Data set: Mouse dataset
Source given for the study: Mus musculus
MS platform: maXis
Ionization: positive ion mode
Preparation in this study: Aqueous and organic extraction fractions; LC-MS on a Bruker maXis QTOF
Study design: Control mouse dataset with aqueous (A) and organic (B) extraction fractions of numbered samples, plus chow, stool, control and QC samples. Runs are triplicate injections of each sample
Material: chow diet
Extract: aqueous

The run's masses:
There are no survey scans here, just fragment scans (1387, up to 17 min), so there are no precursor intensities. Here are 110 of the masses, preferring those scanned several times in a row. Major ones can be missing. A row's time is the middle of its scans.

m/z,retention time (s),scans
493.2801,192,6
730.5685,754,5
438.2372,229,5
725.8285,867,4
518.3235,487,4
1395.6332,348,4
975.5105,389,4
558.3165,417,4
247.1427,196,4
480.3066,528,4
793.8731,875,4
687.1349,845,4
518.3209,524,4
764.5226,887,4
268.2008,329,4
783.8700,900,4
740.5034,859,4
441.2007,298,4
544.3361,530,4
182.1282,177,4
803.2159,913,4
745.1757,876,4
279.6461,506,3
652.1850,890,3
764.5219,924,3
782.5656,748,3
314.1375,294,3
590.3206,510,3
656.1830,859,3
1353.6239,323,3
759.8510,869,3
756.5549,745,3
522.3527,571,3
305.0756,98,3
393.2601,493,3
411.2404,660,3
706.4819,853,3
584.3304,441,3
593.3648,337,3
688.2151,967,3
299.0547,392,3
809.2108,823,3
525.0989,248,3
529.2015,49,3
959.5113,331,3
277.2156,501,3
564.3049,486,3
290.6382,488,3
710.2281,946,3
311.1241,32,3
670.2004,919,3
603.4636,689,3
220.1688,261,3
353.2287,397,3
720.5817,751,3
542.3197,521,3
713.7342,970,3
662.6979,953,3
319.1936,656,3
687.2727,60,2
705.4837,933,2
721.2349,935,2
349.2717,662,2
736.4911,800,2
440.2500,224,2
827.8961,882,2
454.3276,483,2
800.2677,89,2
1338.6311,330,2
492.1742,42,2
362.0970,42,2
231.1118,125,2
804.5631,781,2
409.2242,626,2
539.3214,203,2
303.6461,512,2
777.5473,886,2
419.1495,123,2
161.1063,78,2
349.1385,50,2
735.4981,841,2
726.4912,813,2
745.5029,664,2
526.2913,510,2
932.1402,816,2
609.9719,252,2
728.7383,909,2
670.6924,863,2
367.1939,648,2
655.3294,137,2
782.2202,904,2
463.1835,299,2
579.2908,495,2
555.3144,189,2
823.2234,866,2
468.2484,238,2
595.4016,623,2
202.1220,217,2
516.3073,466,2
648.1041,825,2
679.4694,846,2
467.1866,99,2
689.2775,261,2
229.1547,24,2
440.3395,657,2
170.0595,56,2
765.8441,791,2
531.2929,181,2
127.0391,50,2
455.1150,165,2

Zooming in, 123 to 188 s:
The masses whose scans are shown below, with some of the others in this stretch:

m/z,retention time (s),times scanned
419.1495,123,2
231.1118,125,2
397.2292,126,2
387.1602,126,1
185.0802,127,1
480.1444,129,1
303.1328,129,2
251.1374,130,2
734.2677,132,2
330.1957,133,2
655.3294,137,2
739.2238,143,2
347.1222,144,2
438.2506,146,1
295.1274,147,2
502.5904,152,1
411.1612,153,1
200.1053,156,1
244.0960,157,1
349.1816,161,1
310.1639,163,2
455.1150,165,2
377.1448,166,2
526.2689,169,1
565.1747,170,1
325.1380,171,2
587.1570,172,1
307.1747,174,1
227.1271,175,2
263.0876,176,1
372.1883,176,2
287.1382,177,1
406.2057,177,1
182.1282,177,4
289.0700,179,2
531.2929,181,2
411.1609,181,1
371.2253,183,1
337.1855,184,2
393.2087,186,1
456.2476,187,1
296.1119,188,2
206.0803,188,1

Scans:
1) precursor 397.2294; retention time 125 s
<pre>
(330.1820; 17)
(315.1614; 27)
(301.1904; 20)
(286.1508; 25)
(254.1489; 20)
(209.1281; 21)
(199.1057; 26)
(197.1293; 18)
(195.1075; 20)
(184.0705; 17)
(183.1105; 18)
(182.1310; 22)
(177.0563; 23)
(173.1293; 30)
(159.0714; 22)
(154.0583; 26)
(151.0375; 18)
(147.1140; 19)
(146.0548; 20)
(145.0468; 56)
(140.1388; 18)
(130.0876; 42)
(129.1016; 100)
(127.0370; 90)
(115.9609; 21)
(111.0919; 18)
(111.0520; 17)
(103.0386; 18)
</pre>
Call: Low-mass fragments fit 111.0919 C6H11N2+, 103.0386 C4H7O3+. Ranked ion formulas (unconfirmed): C19H30N6NaO2+ 0.20. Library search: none.

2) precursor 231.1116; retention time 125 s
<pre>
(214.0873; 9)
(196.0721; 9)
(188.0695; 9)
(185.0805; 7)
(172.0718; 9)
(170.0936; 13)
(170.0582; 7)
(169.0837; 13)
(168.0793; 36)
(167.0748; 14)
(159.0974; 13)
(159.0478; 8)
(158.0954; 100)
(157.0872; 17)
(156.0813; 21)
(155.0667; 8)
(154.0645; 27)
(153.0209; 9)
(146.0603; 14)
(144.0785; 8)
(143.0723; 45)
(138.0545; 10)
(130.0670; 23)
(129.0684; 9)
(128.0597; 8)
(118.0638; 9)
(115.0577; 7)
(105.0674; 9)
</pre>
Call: Formula C13H14N2O2, ion [M+H]+. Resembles Tetrahydroharman-3-carboxylic acid (CC1NC(C(=O)O)Cc2c1[nH]c1ccccc21) but not peak for peak; possibly an isomer.
Peak assignments:
  m/z 143.0723 C10H9N+•
  m/z 146.0603 C9H8NO+
  m/z 154.0645 C11H8N+
  m/z 156.0813 C11H10N+
  m/z 157.0872 C11H11N+•
  m/z 158.0954 C11H12N+
  m/z 168.0793 C12H10N+
  m/z 188.0695 C11H10NO2+

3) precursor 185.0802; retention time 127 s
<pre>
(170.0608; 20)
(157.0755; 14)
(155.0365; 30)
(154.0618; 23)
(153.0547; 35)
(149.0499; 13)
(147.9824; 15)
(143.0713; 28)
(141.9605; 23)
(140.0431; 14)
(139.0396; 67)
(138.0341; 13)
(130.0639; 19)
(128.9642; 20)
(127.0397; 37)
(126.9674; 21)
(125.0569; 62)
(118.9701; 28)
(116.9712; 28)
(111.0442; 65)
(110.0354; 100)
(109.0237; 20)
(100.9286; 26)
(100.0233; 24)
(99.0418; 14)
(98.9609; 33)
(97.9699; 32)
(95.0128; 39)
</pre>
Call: [M+H]+ of C9H12O4; best candidate, uncertain: 3,4,5-Trimethoxyphenol, COc1cc(O)cc(OC)c1OC. Some main peaks are unassigned, so the spectrum may be mixed.

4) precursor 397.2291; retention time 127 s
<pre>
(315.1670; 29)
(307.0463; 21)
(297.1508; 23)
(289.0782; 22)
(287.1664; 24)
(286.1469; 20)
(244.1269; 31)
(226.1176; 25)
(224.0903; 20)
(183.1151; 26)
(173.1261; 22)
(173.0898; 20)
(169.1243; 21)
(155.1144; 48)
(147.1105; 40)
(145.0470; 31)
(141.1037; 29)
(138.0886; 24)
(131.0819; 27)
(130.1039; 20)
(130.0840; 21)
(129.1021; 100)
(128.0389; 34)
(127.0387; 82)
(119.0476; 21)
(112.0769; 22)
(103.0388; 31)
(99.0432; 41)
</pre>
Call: Low-mass fragments fit 129.1021 C6H13N2O+, 103.0388 C4H7O3+. No formula scored well. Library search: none.

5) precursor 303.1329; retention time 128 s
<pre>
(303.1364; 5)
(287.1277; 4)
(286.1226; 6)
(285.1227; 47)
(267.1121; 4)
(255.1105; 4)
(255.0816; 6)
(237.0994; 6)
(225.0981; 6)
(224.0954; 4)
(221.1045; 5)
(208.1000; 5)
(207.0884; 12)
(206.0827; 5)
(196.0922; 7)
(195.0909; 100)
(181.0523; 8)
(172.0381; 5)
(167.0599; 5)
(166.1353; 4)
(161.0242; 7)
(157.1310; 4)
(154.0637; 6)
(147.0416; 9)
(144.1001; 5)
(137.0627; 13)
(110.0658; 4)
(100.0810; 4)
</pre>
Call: [M+H]+ of C16H18N2O4; best candidate, uncertain: Aspergillspin B, OCC(O)C(O)CC(O)c1nccc2c1[nH]c1ccccc12. Likely class: Harmala alkaloids.
Chance of each structure for C16H18N2O4 [M+H]+:
  Aspergillspin B, OCC(O)C(O)CC(O)c1nccc2c1[nH]c1ccccc12 (57%)
  not listed (43%)
Peak assignments:
  m/z 167.0599 C11H7N2+
  m/z 172.0381 C10H6NO2+
  m/z 195.0909 C13H11N2+
  m/z 207.0884 C11H13NO3+•
  m/z 285.1227 C16H17N2O3+
  m/z 303.1364 C16H19N2O4+ precursor

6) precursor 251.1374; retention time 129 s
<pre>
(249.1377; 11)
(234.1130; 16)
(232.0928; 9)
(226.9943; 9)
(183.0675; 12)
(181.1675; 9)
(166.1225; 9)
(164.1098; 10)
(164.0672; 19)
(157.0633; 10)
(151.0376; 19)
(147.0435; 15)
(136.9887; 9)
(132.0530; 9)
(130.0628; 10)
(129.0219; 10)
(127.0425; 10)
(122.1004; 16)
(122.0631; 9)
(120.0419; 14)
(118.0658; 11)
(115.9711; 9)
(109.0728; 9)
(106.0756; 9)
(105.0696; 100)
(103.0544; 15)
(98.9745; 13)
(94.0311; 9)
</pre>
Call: Best ion formula, uncertain: C13H19N2O3+.
Peak assignments:
  m/z 103.0544 C8H7+
  m/z 105.0696 C8H9+
  m/z 118.0658 C8H8N+
  m/z 147.0435 C9H7O2+
  m/z 151.0376 C8H7O3+
  m/z 166.1225 C10H16NO+
  m/z 183.0675 C12H9NO+•
  m/z 234.1130 C13H16NO3+

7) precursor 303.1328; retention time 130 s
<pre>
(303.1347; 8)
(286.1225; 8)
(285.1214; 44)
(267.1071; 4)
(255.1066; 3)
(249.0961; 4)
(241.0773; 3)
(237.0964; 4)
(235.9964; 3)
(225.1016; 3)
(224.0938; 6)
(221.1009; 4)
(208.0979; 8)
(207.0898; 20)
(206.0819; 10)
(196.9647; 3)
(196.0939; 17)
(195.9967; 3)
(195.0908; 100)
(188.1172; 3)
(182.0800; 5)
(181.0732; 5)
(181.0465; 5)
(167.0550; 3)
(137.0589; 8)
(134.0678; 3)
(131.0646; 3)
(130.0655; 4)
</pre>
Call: [M+H]+ of C16H18N2O4; best candidate, uncertain: Aspergillspin B, OCC(O)C(O)CC(O)c1nccc2c1[nH]c1ccccc12. Likely class: Harmala alkaloids.
Chance of each structure for C16H18N2O4 [M+H]+:
  Aspergillspin B, OCC(O)C(O)CC(O)c1nccc2c1[nH]c1ccccc12 (60%)
  not listed (40%)
Peak assignments:
  m/z 137.0589 C8H9O2+
  m/z 182.0800 C9H12NO3+
  m/z 195.0908 C13H11N2+
  m/z 206.0819 C11H12NO3+
  m/z 285.1214 C16H17N2O3+
  m/z 303.1347 C16H19N2O4+ precursor

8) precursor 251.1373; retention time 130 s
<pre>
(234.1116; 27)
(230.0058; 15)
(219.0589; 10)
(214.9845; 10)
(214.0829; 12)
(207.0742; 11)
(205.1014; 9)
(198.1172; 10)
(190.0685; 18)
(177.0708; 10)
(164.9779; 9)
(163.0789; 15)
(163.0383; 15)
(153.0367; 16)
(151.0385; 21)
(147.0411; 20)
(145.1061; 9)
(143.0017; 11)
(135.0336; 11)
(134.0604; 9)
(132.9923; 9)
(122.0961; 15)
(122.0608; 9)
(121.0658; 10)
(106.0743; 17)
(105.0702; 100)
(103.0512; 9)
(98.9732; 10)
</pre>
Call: Best ion formula, uncertain: C13H19N2O3+. This scan alone may not settle the call.
Chance of each structure for C13H18N2O3 [M+H]+:
  5-amino-5-oxo-4-(2-phenylethylamino)pentanoic acid, NC(=O)C(CCC(=O)O)NCCc1ccccc1 (4%)
  2-amino-5-[(3-methylphenyl)methylamino]-5-oxopentanoic acid, Cc1cccc(CNC(=O)CCC(N)C(=O)O)c1 (in silico) (4%)
  2-amino-5-oxo-5-(2-phenylethylamino)pentanoic acid, NC(CCC(=O)NCCc1ccccc1)C(=O)O (in silico) (4%)
  not listed (88%)
Peak assignments:
  m/z 105.0702 C8H9+
  m/z 122.0961 C8H12N+
  m/z 134.0604 C8H8NO+
  m/z 151.0385 C8H7O3+
  m/z 163.0383 C9H7O3+
  m/z 234.1116 C13H16NO3+

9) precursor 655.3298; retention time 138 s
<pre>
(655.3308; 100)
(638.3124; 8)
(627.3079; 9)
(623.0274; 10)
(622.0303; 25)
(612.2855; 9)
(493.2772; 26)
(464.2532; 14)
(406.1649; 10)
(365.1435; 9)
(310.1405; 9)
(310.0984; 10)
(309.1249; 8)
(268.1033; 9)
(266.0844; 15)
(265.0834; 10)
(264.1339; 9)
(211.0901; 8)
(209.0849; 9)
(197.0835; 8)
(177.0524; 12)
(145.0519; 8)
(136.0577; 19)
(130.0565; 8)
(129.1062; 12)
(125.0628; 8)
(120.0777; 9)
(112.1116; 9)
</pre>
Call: Neutral losses: C6H10O5 to 493.2772. Low-mass fragments fit 112.1116 C7H14N+. No formula scored well. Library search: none.

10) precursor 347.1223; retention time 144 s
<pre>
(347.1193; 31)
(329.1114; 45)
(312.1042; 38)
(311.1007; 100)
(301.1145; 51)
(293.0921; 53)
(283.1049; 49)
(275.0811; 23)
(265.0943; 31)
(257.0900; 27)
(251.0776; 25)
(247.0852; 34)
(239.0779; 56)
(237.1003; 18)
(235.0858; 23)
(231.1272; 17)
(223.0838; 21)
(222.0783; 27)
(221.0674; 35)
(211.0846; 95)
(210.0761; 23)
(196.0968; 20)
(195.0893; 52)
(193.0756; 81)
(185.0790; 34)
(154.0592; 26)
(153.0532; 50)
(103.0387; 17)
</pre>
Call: Ion C17H19N2O6+, likely [M+H]+ of C17H18N2O6; structure open.
Chance of each structure for C17H18N2O6 [M+H]+:
  O=C(O)c1cc2c([nH]c3ccccc32)c(C(O)CC(O)C(O)CO)n1 (in silico) (14%)
  not listed (86%)
Peak assignments:
  m/z 103.0387 C4H7O3+
  m/z 153.0532 C8H9O3+
  m/z 193.0756 C13H9N2+
  m/z 195.0893 C10H13NO3+•
  m/z 196.0968 C10H14NO3+
  m/z 210.0761 C10H12NO4+
  m/z 211.0846 C10H13NO4+•
  m/z 221.0674 C11H11NO4+•
  m/z 222.0783 C14H10N2O+•
  m/z 223.0838 C11H13NO4+•
  m/z 235.0858 C15H11N2O+
  m/z 237.1003 C15H13N2O+
  m/z 239.0779 C11H13NO5+•
  m/z 247.0852 C16H11N2O+
  m/z 251.0776 C12H13NO5+•
  m/z 257.0900 C14H13N2O3+
  m/z 265.0943 C13H15NO5+•
  m/z 275.0811 C17H11N2O2+
  m/z 283.1049 C13H17NO6+•
  m/z 293.0921 C17H13N2O3+
  m/z 311.1007 C17H15N2O4+
  m/z 329.1114 C17H17N2O5+
  m/z 347.1193 C17H19N2O6+ precursor

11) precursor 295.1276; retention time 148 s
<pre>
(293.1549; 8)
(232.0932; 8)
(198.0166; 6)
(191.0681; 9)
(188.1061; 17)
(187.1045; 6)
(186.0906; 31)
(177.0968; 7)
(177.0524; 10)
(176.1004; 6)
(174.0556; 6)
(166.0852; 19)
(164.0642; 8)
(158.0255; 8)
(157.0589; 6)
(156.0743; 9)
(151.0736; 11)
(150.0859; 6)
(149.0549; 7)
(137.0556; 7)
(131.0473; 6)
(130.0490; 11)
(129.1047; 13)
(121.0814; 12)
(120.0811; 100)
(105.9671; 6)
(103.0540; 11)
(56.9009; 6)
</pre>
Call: [M+H]+ of C14H18N2O5; best candidate, uncertain: Glutamylphenylalanine, NC(CCC(=O)NC(Cc1ccccc1)C(=O)O)C(=O)O. Likely class: Carboxylic acids and derivatives.
Chance of each structure for C14H18N2O5 [M+H]+:
  Glutamylphenylalanine, NC(CCC(=O)NC(Cc1ccccc1)C(=O)O)C(=O)O (56%)
  not listed (44%)
Peak assignments:
  m/z 103.0540 C8H7+
  m/z 120.0811 C8H10N+
  m/z 130.0490 C5H8NO3+
  m/z 137.0556 C3H9N2O4+
  m/z 149.0549 C4H9N2O4+
  m/z 166.0852 C9H12NO2+
  m/z 186.0906 C12H12NO+
  m/z 188.1061 C12H14NO+

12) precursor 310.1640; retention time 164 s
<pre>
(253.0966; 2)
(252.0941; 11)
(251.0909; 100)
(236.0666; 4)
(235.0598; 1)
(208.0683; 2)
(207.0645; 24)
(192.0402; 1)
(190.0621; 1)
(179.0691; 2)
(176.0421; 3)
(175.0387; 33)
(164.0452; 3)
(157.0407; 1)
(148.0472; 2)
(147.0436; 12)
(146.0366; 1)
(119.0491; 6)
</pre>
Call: C16H24NO5, seen as [M]+. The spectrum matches Sinapine, COc1cc(C=CC(=O)OCC[N+](C)(C)C)cc(OC)c1O (MSI level 2). Belongs to Cinnamic acids and derivatives.
Peak assignments:
  m/z 119.0491 C8H7O+
  m/z 147.0436 C9H7O2+ coumaroyl acylium
  m/z 179.0691 C10H11O3+ from *C=Cc1cc(OC)c(O)c(OC)c1
  m/z 207.0645 C11H11O4+ from *C(=O)C=Cc1cc(OC)c(O)c(OC)c1
  m/z 251.0909 C13H15O5+ from *CCOC(=O)C=Cc1cc(OC)c(O)c(OC)c1

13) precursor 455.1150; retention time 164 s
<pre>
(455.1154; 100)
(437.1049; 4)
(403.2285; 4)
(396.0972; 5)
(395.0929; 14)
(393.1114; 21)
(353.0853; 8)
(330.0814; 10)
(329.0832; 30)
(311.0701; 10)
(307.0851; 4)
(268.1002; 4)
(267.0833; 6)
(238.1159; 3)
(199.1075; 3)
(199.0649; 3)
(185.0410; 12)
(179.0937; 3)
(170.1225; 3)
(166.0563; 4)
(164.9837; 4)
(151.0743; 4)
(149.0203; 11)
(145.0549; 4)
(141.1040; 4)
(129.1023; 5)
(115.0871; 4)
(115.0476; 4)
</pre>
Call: Neutral losses: H2O to 437.1049, C2H4O2 to 395.0929. Low-mass fragments fit 129.1023 C6H13N2O+, 115.0871 C5H11N2O+. No formula scored well. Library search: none.

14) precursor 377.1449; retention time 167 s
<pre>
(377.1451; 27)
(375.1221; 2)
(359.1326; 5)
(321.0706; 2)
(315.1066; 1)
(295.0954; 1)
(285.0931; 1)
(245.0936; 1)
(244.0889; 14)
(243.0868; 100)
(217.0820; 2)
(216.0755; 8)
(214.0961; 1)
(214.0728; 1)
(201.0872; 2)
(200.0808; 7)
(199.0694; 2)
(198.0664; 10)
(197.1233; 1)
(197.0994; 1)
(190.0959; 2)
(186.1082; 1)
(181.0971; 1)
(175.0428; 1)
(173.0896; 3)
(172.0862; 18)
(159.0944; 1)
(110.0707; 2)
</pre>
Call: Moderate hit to Riboflavin, Cc1cc2nc3c(O)nc(=O)nc-3n(CC(O)C(O)C(O)CO)c2cc1C; C17H20N4O6 as [M+H]+. The formula is firmer than the structure. (Pteridines and derivatives).
Peak assignments:
  m/z 172.0862 C10H10N3+
  m/z 198.0664 C11H8N3O+
  m/z 200.0808 C11H10N3O+
  m/z 359.1326 C17H19N4O5+
  m/z 377.1451 C17H21N4O6+ precursor

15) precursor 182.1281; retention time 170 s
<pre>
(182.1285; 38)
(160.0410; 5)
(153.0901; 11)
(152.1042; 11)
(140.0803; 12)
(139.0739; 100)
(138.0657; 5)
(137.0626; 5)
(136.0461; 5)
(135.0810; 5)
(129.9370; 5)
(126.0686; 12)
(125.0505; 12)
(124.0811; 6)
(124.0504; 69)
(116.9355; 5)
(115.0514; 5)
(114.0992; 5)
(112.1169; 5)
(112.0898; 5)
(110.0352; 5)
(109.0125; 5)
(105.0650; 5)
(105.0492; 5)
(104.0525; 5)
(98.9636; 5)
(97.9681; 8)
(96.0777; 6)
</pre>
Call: Ion C9H16N3O+, likely [M+H]+ of C9H15N3O; structure open. This scan alone may not settle the call.
Peak assignments:
  m/z 110.0352 C4H4N3O+
  m/z 124.0504 C5H6N3O+
  m/z 138.0657 C6H8N3O+
  m/z 139.0739 C6H9N3O+•
  m/z 153.0901 C7H11N3O+•
  m/z 182.1285 C9H16N3O+ precursor

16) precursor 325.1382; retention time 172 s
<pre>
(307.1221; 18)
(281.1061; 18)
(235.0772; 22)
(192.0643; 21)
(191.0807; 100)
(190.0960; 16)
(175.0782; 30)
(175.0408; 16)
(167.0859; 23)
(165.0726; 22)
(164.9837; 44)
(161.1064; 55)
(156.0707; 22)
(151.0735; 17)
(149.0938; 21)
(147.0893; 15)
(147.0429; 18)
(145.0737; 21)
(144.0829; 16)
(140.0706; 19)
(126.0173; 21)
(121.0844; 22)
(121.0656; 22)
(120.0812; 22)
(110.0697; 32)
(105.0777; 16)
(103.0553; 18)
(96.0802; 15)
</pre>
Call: Best ion formula, uncertain: C15H21N2O6+. The call may need more than this one scan.

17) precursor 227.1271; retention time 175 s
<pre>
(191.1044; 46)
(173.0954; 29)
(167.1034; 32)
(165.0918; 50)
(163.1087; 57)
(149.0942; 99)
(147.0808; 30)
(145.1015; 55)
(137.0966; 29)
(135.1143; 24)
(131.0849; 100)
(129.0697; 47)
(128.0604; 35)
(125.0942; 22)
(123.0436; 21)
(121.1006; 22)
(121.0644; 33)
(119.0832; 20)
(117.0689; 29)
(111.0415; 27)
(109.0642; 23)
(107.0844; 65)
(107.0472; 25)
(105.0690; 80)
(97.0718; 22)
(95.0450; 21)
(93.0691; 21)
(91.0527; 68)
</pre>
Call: [M+H]+ of C12H18O4; best candidate, uncertain: 12-hydroxyjasmonic acid, O=C(O)CC1CCC(=O)C1CC=CCCO.

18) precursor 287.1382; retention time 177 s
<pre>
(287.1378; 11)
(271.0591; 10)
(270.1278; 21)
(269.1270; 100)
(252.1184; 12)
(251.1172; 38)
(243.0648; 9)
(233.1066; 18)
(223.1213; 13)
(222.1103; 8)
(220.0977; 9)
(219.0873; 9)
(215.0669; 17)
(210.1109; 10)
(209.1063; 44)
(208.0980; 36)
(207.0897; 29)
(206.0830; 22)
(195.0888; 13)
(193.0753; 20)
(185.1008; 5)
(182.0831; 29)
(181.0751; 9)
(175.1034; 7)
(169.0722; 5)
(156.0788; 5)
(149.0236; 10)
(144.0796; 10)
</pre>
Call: Ion C16H19N2O3+, likely [M+H]+ of C16H18N2O3; structure open. Likely class: Harmala alkaloids.
Chance of each structure for C16H18N2O3 [M+H]+:
  5-(9H-pyrido[3,4-b]indol-1-yl)pentane-1,2,5-triol, OCC(O)CCC(O)c1nccc2c1[nH]c1ccccc12 (in silico) (7%)
  CC(C(O)CO)C(O)c1nccc2c1[nH]c1ccccc12 (in silico) (5%)
  OCC(O)C(O)CCc1nccc2c1[nH]c1ccccc12 (in silico) (3%)
  not listed (85%)
Peak assignments:
  m/z 144.0796 C10H10N+
  m/z 149.0236 C8H5O3+
  m/z 181.0751 C12H9N2+
  m/z 182.0831 C12H10N2+•
  m/z 193.0753 C13H9N2+
  m/z 195.0888 C10H13NO3+•
  m/z 206.0830 C14H10N2+•
  m/z 207.0897 C11H13NO3+•
  m/z 208.0980 C14H12N2+•
  m/z 209.1063 C14H13N2+
  m/z 223.1213 C15H15N2+
  m/z 233.1066 C16H13N2+
  m/z 251.1172 C16H15N2O+
  m/z 269.1270 C16H17N2O2+
  m/z 287.1378 C16H19N2O3+ precursor

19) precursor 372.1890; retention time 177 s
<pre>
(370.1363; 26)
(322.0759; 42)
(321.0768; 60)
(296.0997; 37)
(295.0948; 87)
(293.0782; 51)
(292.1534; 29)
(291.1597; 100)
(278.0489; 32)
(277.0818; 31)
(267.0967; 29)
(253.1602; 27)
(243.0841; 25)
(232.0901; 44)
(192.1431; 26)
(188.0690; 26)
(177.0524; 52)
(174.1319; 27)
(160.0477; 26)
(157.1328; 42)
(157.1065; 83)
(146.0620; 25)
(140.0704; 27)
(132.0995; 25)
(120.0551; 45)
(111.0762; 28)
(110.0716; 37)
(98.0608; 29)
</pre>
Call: Low-mass fragments fit 140.0704 C7H10NO2+, 120.0551 C6H6N3+, 98.0608 C5H8NO+. No formula scored well. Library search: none.

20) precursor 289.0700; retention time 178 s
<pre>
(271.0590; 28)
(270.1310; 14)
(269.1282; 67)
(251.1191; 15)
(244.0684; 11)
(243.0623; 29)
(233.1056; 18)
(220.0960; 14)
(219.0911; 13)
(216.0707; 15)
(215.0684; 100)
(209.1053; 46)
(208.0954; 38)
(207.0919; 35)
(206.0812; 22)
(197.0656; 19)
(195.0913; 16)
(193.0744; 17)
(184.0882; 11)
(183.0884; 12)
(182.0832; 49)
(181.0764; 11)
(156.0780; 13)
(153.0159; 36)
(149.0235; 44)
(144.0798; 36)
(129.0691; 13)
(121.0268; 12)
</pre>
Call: [M+H]+ of C15H12O6; a weak lead is Dihydrokaempferol, O=C1c2c(O)cc(O)cc2OC(c2ccc(O)cc2)C1O or something close to it. Some main peaks are unassigned, so the spectrum may be mixed.

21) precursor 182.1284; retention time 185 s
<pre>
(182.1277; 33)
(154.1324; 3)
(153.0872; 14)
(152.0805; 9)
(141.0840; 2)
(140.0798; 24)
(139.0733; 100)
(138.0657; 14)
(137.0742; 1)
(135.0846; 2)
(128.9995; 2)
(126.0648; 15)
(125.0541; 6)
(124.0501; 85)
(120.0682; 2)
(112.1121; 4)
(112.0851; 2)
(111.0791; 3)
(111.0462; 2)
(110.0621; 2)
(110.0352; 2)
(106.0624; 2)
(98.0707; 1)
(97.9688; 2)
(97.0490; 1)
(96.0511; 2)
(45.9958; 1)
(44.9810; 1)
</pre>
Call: Ion C9H16N3O+, likely [M+H]+ of C9H15N3O; structure open.
Peak assignments:
  m/z 124.0501 C5H6N3O+
  m/z 138.0657 C6H8N3O+
  m/z 139.0733 C6H9N3O+•
  m/z 152.0805 C7H10N3O+
  m/z 182.1277 C9H16N3O+ precursor

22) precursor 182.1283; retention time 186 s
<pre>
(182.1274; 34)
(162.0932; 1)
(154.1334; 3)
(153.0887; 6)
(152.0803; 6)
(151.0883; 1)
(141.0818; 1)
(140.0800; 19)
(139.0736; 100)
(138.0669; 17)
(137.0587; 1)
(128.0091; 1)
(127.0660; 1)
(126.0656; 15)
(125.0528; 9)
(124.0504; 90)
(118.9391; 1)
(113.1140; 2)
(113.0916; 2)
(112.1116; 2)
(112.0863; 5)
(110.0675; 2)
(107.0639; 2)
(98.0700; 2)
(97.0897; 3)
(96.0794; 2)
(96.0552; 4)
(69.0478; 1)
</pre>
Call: Ion C9H16N3O+, likely [M+H]+ of C9H15N3O; structure open.
Peak assignments:
  m/z 112.0863 C5H10N3+
  m/z 124.0504 C5H6N3O+
  m/z 126.0656 C5H8N3O+
  m/z 139.0736 C6H9N3O+•
  m/z 182.1274 C9H16N3O+ precursor

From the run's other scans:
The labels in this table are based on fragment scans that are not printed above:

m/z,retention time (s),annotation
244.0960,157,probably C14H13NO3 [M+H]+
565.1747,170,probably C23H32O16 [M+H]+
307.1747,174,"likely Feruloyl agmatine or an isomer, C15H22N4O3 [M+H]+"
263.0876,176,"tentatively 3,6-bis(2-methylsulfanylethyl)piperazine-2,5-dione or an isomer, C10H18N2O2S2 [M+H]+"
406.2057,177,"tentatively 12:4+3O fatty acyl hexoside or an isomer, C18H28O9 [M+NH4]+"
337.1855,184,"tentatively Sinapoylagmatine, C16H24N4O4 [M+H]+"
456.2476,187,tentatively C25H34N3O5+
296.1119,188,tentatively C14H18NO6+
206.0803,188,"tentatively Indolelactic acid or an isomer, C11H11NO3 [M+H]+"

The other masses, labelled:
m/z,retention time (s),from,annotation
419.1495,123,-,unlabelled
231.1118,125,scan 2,"tentatively Tetrahydroharman-3-carboxylic acid or an isomer, C13H14N2O2 [M+H]+"
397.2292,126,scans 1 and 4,unlabelled
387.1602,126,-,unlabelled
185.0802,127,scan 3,"tentatively 3,4,5-Trimethoxyphenol, C9H12O4 [M+H]+ (the spectrum may be mixed)"
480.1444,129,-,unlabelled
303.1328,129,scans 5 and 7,"tentatively Aspergillspin B, C16H18N2O4 [M+H]+"
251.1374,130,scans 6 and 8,tentatively C13H19N2O3+
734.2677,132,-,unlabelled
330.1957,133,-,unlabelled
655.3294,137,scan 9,unlabelled
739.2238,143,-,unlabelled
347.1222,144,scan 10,probably C17H18N2O6 [M+H]+
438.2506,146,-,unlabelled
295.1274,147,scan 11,"tentatively Glutamylphenylalanine, C14H18N2O5 [M+H]+"
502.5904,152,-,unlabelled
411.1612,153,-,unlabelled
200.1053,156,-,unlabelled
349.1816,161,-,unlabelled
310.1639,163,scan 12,"putatively Sinapine, C16H24NO5 [M]+"
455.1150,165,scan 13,unlabelled
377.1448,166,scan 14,"tentatively Riboflavin or an isomer, C17H20N4O6 [M+H]+"
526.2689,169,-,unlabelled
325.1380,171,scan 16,tentatively C15H21N2O6+
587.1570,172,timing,probably [M+Na]+ of the molecule that gives 565.1747 (C23H32O16)
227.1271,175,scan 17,"tentatively 12-hydroxyjasmonic acid, C12H18O4 [M+H]+"
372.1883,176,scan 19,unlabelled
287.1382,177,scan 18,probably C16H18N2O3 [M+H]+
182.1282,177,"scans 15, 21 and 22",probably C9H15N3O [M+H]+
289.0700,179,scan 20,"tentatively Dihydrokaempferol or an isomer, C15H12O6 [M+H]+ (the spectrum may be mixed)"
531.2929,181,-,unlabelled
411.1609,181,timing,probably [M+Na]+ of the molecule that gives 406.2057 (tentatively 12:4+3O fatty acyl hexoside or an isomer)
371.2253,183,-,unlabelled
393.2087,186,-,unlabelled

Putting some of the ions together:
- At 170 s, 2 masses probably come from one molecule, C23H32O16: 565.1747 [M+H]+ and 587.1570 [M+Na]+.
- At 177 s, 2 masses probably come from one molecule, tentatively 12:4+3O fatty acyl hexoside or an isomer (C18H28O9): 406.2057 [M+NH4]+ and 411.1609 [M+Na]+.